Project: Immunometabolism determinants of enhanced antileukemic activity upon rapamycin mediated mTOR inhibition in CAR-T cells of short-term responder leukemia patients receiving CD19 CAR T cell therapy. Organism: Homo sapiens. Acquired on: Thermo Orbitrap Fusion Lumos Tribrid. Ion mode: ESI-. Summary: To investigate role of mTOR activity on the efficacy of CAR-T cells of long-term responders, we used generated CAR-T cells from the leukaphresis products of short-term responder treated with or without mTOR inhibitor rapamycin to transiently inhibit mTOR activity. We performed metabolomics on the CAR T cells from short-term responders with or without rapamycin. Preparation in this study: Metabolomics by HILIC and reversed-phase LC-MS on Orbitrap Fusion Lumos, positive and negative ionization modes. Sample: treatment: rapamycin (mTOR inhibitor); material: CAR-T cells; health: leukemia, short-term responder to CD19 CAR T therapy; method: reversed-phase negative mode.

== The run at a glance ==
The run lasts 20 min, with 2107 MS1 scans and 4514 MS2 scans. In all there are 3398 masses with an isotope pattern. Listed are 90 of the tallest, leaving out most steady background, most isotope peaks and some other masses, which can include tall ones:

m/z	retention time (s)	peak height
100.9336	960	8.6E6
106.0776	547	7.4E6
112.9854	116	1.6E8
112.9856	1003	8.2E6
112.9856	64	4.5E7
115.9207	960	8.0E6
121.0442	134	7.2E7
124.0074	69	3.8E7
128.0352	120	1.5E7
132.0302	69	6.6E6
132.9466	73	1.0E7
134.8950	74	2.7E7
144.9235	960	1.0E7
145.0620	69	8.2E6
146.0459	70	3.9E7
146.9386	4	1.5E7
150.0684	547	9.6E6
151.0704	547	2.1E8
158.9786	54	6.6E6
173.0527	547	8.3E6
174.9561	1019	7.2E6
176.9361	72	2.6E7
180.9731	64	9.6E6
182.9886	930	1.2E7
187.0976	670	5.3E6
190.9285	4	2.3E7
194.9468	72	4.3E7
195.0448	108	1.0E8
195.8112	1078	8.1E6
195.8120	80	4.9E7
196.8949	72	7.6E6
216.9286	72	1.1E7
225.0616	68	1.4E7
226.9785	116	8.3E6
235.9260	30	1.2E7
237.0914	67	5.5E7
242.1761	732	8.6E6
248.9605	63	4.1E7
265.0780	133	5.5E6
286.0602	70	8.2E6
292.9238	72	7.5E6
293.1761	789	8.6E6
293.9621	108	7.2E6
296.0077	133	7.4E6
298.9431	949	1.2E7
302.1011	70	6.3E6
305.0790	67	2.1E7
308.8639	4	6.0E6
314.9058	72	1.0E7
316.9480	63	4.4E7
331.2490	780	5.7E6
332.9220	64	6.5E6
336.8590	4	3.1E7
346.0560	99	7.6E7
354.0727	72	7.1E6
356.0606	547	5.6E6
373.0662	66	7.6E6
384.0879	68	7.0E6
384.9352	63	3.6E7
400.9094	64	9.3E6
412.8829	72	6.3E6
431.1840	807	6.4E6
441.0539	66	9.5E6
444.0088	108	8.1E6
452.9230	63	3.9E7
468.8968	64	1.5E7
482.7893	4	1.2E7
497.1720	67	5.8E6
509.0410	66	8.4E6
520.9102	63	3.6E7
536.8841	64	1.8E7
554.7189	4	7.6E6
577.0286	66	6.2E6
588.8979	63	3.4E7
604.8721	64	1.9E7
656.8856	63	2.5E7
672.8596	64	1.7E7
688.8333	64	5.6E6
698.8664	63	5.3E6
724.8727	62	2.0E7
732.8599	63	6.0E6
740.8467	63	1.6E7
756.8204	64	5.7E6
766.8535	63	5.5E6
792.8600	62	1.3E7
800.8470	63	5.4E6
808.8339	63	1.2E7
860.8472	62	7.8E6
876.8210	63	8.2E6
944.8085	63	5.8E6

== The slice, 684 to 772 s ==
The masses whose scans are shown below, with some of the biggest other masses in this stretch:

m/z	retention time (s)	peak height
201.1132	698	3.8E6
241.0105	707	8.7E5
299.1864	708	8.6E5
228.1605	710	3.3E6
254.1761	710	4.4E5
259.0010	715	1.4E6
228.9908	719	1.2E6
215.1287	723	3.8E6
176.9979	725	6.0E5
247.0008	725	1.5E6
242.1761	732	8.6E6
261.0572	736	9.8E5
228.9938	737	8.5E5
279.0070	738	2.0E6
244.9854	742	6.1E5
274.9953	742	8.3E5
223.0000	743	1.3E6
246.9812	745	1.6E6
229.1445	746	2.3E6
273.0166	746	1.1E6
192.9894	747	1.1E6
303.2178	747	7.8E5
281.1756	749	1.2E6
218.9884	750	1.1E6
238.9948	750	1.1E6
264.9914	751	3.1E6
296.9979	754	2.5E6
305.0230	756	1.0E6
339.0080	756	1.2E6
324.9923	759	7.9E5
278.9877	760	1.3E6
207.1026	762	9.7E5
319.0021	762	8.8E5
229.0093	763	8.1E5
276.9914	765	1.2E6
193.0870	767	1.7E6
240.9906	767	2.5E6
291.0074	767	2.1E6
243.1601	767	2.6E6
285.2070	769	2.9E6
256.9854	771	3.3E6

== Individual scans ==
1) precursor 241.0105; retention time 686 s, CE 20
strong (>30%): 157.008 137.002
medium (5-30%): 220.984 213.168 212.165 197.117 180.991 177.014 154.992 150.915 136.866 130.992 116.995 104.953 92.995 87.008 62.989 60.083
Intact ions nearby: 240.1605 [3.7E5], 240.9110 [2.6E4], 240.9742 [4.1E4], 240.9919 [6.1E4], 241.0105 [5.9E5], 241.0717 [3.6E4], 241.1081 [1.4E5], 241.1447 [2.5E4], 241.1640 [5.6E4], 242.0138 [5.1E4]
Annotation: Ion formula C6H4F7O2-; adduct and structure open. Estimated probability 0.99.
Peak formulas, by exact mass:
  m/z 62.989 CFO2-
  m/z 92.995 C3F3-
  m/z 116.995 C5F3-
  m/z 157.008 C5H2F5- (loss of CH2F2O2)
  m/z 177.014 C5H3F6- (loss of CHFO2)

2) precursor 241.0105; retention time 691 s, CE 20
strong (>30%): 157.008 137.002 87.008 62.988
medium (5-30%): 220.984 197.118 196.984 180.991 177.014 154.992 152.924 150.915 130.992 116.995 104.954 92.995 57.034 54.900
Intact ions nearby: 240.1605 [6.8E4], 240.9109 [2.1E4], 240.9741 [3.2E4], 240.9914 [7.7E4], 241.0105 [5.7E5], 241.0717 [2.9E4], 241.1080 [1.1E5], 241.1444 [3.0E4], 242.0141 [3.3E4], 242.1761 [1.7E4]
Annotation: Ion formula C6H4F7O2-; adduct and structure open. Estimated probability 0.99.
Peak formulas, by exact mass:
  m/z 62.988 CFO2-
  m/z 92.995 C3F3-
  m/z 116.995 C5F3-
  m/z 137.002 C5HF4-
  m/z 157.008 C5H2F5- (loss of CH2F2O2)
  m/z 177.014 C5H3F6- (loss of CHFO2)
  m/z 196.984 C4F7O- (loss of C2H4O)

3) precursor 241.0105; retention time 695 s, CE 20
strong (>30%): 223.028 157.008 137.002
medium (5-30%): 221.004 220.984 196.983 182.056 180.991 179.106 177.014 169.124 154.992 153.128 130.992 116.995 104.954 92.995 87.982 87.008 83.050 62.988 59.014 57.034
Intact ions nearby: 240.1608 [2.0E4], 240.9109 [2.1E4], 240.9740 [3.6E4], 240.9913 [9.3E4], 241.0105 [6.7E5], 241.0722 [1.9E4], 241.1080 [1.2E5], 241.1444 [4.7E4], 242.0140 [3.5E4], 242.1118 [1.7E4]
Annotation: Ion formula C6H4F7O2-; adduct and structure open. Estimated probability 0.99.
Peak formulas, by exact mass:
  m/z 59.014 C2H3O2-
  m/z 62.988 CFO2-
  m/z 92.995 C3F3-
  m/z 116.995 C5F3-
  m/z 137.002 C5HF4-
  m/z 154.992 C5F5-
  m/z 157.008 C5H2F5- (loss of CH2F2O2)
  m/z 177.014 C5H3F6- (loss of CHFO2)
  m/z 196.983 C4F7O- (loss of C2H4O)
  m/z 221.004 C6H3F6O2- (loss of HF)

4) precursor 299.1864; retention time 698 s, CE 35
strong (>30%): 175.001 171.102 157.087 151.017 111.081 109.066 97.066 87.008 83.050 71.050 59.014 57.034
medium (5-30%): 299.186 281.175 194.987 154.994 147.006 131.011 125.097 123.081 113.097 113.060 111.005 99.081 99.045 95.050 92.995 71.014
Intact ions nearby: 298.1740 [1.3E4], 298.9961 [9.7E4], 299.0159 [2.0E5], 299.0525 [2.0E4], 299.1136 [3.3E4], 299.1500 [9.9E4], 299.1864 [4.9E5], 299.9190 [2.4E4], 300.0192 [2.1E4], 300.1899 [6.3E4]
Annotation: Ion C16H27O5-, likely [M-H]- of C16H28O5; structure open. Estimated probability 0.90.
Peak formulas, by exact mass:
  m/z 57.034 C3H5O-
  m/z 59.014 C2H3O2-
  m/z 71.014 C3H3O2-
  m/z 71.050 C4H7O-
  m/z 83.050 C5H7O-
  m/z 87.008 C3H3O3-
  m/z 95.050 C6H7O-
  m/z 97.066 C6H9O-
  m/z 99.045 C5H7O2-
  m/z 99.081 C6H11O-
  m/z 109.066 C7H9O-
  m/z 111.081 C7H11O-
  m/z 113.060 C6H9O2-
  m/z 113.097 C7H13O-
  m/z 123.081 C8H11O-
  m/z 125.097 C8H13O-
  m/z 157.087 C8H13O3-
  m/z 171.102 C9H15O3-
  m/z 281.175 C16H25O4- (loss of H2O)
  m/z 299.186 precursor

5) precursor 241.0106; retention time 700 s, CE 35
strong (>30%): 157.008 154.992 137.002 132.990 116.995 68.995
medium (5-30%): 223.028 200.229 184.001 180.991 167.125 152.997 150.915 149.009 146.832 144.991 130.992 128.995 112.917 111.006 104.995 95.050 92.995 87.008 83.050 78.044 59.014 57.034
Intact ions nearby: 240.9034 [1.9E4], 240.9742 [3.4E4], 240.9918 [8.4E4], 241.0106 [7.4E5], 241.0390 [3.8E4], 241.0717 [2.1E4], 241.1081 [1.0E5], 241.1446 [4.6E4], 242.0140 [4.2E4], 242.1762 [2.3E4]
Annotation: Ion formula C6H4F7O2-; adduct and structure open. Estimated probability 1.00.
Peak formulas, by exact mass:
  m/z 59.014 C2H3O2-
  m/z 68.995 CF3-
  m/z 92.995 C3F3-
  m/z 104.995 C4F3-
  m/z 111.006 C3H2F3O-
  m/z 116.995 C5F3-
  m/z 137.002 C5HF4-
  m/z 144.991 C3HF4O2- (loss of C3H3F3)
  m/z 154.992 C5F5-
  m/z 157.008 C5H2F5- (loss of CH2F2O2)

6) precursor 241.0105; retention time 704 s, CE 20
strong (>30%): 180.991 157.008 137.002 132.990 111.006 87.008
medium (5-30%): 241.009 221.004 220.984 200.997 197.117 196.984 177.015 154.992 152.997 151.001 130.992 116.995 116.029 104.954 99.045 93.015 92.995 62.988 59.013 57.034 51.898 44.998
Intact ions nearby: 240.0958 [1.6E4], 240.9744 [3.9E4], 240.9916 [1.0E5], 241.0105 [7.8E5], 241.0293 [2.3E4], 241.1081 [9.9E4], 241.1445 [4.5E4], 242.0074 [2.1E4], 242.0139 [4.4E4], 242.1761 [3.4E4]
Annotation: Ion formula C6H4F7O2-; adduct and structure open. Estimated probability 0.99.
Peak formulas, by exact mass:
  m/z 44.998 CHO2-
  m/z 59.013 C2H3O2-
  m/z 62.988 CFO2-
  m/z 92.995 C3F3-
  m/z 93.015 C3H3F2O-
  m/z 111.006 C3H2F3O-
  m/z 116.995 C5F3-
  m/z 137.002 C5HF4-
  m/z 154.992 C5F5-
  m/z 157.008 C5H2F5- (loss of CH2F2O2)
  m/z 177.015 C5H3F6- (loss of CHFO2)
  m/z 196.984 C4F7O- (loss of C2H4O)
  m/z 221.004 C6H3F6O2- (loss of HF)
  m/z 241.009 precursor

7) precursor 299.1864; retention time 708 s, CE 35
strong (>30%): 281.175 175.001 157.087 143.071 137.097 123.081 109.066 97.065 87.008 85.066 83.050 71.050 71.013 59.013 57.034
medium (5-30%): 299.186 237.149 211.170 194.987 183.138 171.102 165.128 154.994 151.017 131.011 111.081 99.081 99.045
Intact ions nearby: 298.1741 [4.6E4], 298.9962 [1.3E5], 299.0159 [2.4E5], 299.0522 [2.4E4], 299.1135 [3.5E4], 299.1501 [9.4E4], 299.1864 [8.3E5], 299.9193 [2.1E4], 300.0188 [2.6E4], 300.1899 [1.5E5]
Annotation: Ion C16H27O5-, likely [M-H]- of C16H28O5; structure open. Estimated probability 0.80.
Peak formulas, by exact mass:
  m/z 57.034 C3H5O-
  m/z 59.013 C2H3O2-
  m/z 71.013 C3H3O2-
  m/z 71.050 C4H7O-
  m/z 83.050 C5H7O-
  m/z 85.066 C5H9O-
  m/z 87.008 C3H3O3-
  m/z 97.065 C6H9O-
  m/z 99.045 C5H7O2-
  m/z 99.081 C6H11O-
  m/z 109.066 C7H9O-
  m/z 111.081 C7H11O-
  m/z 123.081 C8H11O-
  m/z 137.097 C9H13O-
  m/z 143.071 C7H11O3-
  m/z 157.087 C8H13O3-
  m/z 165.128 C11H17O-
  m/z 171.102 C9H15O3-
  m/z 183.138 C11H19O2-
  m/z 211.170 C13H23O2- (loss of C3H4O3)
  m/z 237.149 C14H21O3- (loss of C2H6O2)
  m/z 281.175 C16H25O4- (loss of H2O)
  m/z 299.186 precursor

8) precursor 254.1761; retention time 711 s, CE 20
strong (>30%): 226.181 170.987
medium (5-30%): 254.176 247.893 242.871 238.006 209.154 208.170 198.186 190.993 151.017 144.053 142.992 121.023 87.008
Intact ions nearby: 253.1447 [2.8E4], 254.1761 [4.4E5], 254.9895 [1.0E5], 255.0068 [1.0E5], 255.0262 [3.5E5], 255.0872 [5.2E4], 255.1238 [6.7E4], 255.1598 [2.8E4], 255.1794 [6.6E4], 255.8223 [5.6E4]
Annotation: Ion formula C14H24NO3-; adduct and structure open. Estimated probability 0.95.
Peak formulas, by exact mass:
  m/z 87.008 C3H3O3-
  m/z 198.186 C12H24NO- (loss of C2O2)
  m/z 208.170 C13H22NO- (loss of CH2O2)
  m/z 209.154 C13H21O2- (loss of CH3NO)
  m/z 226.181 C13H24NO2- (loss of CO)
  m/z 254.176 precursor

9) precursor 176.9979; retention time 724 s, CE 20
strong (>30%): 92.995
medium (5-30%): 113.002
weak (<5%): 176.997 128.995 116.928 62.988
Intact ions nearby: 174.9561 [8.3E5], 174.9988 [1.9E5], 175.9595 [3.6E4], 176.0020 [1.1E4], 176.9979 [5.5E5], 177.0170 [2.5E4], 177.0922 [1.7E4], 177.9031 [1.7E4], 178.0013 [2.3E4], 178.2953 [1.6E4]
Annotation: Ion formula C4H2F5O2-; adduct and structure open. Estimated probability 0.99.
Peak formulas, by exact mass:
  m/z 62.988 CFO2-
  m/z 92.995 C3F3- (loss of CH2F2O2)
  m/z 113.002 C3HF4- (loss of CHFO2)
  m/z 176.997 precursor

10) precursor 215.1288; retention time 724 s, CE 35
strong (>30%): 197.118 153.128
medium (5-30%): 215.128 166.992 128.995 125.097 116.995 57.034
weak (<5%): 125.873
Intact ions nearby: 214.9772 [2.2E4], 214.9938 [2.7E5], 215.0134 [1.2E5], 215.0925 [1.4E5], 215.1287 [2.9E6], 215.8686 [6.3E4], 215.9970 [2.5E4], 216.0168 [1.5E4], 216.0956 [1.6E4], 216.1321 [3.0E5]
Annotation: Undecanedioic acid, C11H20O4, [M-H]-, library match (level 2). SMILES O=C(O)CCCCCCCCCC(=O)O. Belongs to Lipids and lipid-like molecules > Fatty Acyls.
Peak formulas, by exact mass:
  m/z 57.034 C3H5O-
  m/z 125.097 C8H13O- (loss of C3H6O3)
  m/z 153.128 C10H17O- (loss of CH2O3)
  m/z 197.118 C11H17O3- (loss of H2O)
  m/z 215.128 precursor

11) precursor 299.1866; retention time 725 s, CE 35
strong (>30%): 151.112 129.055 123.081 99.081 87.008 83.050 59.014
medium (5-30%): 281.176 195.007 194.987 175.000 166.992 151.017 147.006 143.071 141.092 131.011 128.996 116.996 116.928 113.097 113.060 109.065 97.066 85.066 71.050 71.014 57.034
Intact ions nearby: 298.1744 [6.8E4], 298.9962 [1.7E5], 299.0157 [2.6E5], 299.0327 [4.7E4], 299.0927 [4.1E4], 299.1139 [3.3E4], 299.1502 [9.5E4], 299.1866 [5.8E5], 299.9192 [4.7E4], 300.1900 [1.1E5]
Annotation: Ion C16H27O5-, likely [M-H]- of C16H28O5; structure open. Estimated probability 0.98.
Peak formulas, by exact mass:
  m/z 57.034 C3H5O-
  m/z 59.014 C2H3O2-
  m/z 71.014 C3H3O2-
  m/z 71.050 C4H7O-
  m/z 83.050 C5H7O-
  m/z 85.066 C5H9O-
  m/z 87.008 C3H3O3-
  m/z 97.066 C6H9O-
  m/z 99.081 C6H11O-
  m/z 109.065 C7H9O-
  m/z 113.060 C6H9O2-
  m/z 113.097 C7H13O-
  m/z 123.081 C8H11O-
  m/z 129.055 C6H9O3-
  m/z 141.092 C8H13O2-
  m/z 143.071 C7H11O3-
  m/z 151.112 C10H15O-
  m/z 281.176 C16H25O4- (loss of H2O)

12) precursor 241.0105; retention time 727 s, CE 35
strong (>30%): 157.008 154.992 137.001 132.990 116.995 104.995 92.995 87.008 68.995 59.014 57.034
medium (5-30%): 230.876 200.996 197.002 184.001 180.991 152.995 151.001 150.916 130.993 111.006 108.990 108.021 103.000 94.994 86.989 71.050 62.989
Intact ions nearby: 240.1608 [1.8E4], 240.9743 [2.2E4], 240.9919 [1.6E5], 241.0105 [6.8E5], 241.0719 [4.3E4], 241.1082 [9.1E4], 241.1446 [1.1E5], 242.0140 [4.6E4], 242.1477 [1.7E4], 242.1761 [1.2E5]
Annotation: Ion formula C6H4F7O2-; adduct and structure open. Estimated probability 1.00.
Peak formulas, by exact mass:
  m/z 59.014 C2H3O2-
  m/z 62.989 CFO2-
  m/z 68.995 CF3-
  m/z 92.995 C3F3-
  m/z 103.000 C4HF2O-
  m/z 104.995 C4F3-
  m/z 108.990 C3F3O-
  m/z 116.995 C5F3-
  m/z 137.001 C5HF4-
  m/z 152.995 C5HF4O-
  m/z 154.992 C5F5-
  m/z 157.008 C5H2F5- (loss of CH2F2O2)

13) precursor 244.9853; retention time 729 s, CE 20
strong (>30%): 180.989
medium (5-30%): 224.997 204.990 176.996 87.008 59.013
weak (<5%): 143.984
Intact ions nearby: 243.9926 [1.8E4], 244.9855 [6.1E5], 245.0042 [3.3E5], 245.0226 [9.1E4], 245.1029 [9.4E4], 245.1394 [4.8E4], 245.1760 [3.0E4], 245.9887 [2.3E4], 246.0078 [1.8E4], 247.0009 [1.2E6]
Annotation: Ion formula C5H3F5NaO4-; adduct and structure open. This ion alone may not settle the call. Estimated probability 0.94.
Peak formulas, by exact mass:
  m/z 59.013 C2H3O2-
  m/z 87.008 C3H3O3-
  m/z 180.989 C4H2F4NaO2- (loss of CHFO2)

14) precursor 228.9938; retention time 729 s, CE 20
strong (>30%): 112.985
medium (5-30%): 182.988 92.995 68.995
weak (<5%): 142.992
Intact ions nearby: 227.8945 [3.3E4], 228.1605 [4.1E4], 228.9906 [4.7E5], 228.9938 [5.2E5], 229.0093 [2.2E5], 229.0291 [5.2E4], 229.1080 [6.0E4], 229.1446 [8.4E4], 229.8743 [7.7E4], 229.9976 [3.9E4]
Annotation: Ion formula C4H3F6O4-; adduct and structure open. Estimated probability 0.99. Likely class: Organooxygen compounds.
Peak formulas, by exact mass:
  m/z 68.995 CF3-
  m/z 92.995 C3F3-
  m/z 112.985 C2F3O2-
  m/z 142.992 C4F5-
  m/z 182.988 C3HF6O2- (loss of CH2O2)

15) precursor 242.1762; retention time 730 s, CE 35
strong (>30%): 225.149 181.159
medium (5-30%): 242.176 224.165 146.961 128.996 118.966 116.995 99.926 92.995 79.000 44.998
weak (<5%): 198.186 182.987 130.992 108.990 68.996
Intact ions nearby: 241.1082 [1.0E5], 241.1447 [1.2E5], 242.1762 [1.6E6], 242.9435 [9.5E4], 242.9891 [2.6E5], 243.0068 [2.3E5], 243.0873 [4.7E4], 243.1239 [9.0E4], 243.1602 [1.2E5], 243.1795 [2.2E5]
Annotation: Ion C13H24NO3-, likely [M-H]- of C13H25NO3; structure open. Estimated probability 0.99. Likely class: Fatty Acyls.
Chance of each structure for C13H25NO3 [M-H]-:
  13-amino-13-oxotridecanoic acid, NC(=O)CCCCCCCCCCCC(=O)O (in silico), p=16%
  other, p=84%
Peak formulas, by exact mass:
  m/z 44.998 CHO2-
  m/z 181.159 C12H21O- (loss of CH3NO2)
  m/z 198.186 C12H24NO- (loss of CO2)
  m/z 224.165 C13H22NO2- (loss of H2O)
  m/z 225.149 C13H21O3- (loss of NH3)
  m/z 242.176 precursor

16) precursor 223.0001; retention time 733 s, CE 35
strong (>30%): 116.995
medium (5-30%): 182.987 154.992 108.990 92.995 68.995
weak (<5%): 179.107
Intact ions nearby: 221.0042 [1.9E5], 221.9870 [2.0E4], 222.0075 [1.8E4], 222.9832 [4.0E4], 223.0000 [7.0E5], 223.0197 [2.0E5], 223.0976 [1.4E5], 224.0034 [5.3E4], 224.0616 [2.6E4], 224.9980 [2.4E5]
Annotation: Ion C6H2F7O-, likely [M-H]- of C6H3F7O; structure open. Estimated probability 0.91.
Peak formulas, by exact mass:
  m/z 68.995 CF3-
  m/z 92.995 C3F3-
  m/z 108.990 C3F3O-
  m/z 116.995 C5F3-
  m/z 154.992 C5F5- (loss of CH2F2O)

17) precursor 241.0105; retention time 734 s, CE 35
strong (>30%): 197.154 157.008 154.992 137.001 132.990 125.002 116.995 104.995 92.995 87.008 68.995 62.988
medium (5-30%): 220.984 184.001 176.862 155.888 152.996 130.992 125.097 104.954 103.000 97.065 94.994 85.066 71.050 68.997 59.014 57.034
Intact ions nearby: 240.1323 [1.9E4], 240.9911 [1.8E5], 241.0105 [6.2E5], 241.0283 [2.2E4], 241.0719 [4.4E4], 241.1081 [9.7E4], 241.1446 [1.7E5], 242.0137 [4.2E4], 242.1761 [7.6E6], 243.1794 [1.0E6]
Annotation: Ion formula C6H4F7O2-; adduct and structure open. Estimated probability 0.99.
Peak formulas, by exact mass:
  m/z 59.014 C2H3O2-
  m/z 62.988 CFO2-
  m/z 68.995 CF3-
  m/z 92.995 C3F3-
  m/z 103.000 C4HF2O-
  m/z 104.995 C4F3-
  m/z 116.995 C5F3-
  m/z 137.001 C5HF4-
  m/z 152.996 C5HF4O-
  m/z 154.992 C5F5-
  m/z 157.008 C5H2F5- (loss of CH2F2O2)

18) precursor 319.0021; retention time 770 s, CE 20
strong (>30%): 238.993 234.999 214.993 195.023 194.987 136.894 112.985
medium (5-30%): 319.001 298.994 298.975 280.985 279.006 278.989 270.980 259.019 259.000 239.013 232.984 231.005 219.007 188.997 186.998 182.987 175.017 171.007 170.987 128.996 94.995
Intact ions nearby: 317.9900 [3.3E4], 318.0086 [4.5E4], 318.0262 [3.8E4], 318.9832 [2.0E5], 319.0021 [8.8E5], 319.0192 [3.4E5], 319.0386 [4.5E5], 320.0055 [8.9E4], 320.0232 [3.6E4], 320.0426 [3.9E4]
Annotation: Likely metal adduct ion. Estimated probability 0.56. The spectrum may be mixed.

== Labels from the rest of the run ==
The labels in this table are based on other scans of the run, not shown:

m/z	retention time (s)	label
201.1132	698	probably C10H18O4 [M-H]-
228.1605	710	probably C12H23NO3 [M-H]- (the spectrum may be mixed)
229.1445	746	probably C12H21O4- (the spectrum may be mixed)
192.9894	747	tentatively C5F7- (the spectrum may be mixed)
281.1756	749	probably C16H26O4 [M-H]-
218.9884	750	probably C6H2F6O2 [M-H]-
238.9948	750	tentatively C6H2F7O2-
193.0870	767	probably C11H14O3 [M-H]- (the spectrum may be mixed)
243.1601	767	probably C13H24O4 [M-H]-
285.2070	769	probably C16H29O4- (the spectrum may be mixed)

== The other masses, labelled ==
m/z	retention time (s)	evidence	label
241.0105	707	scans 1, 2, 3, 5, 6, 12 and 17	C6H4F7O2-
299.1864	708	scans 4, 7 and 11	probably C16H28O5 [M-H]-
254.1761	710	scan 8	C14H24NO3-
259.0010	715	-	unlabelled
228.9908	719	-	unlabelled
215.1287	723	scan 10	putatively Undecanedioic acid, C11H20O4 [M-H]-
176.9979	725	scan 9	C4H2F5O2-
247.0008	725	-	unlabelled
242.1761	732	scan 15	probably C13H25NO3 [M-H]-
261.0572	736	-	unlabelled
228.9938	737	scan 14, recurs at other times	C4H3F6O4- (perhaps background, or a peak's tail)
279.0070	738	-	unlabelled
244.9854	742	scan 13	probably C5H3F5NaO4-
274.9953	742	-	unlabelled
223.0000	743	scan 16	probably C6H3F7O [M-H]-
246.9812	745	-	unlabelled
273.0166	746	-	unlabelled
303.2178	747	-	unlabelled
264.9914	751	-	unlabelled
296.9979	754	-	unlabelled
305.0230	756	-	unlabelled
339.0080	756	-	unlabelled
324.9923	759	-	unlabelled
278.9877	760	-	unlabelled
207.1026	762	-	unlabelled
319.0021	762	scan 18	probably a metal adduct ion
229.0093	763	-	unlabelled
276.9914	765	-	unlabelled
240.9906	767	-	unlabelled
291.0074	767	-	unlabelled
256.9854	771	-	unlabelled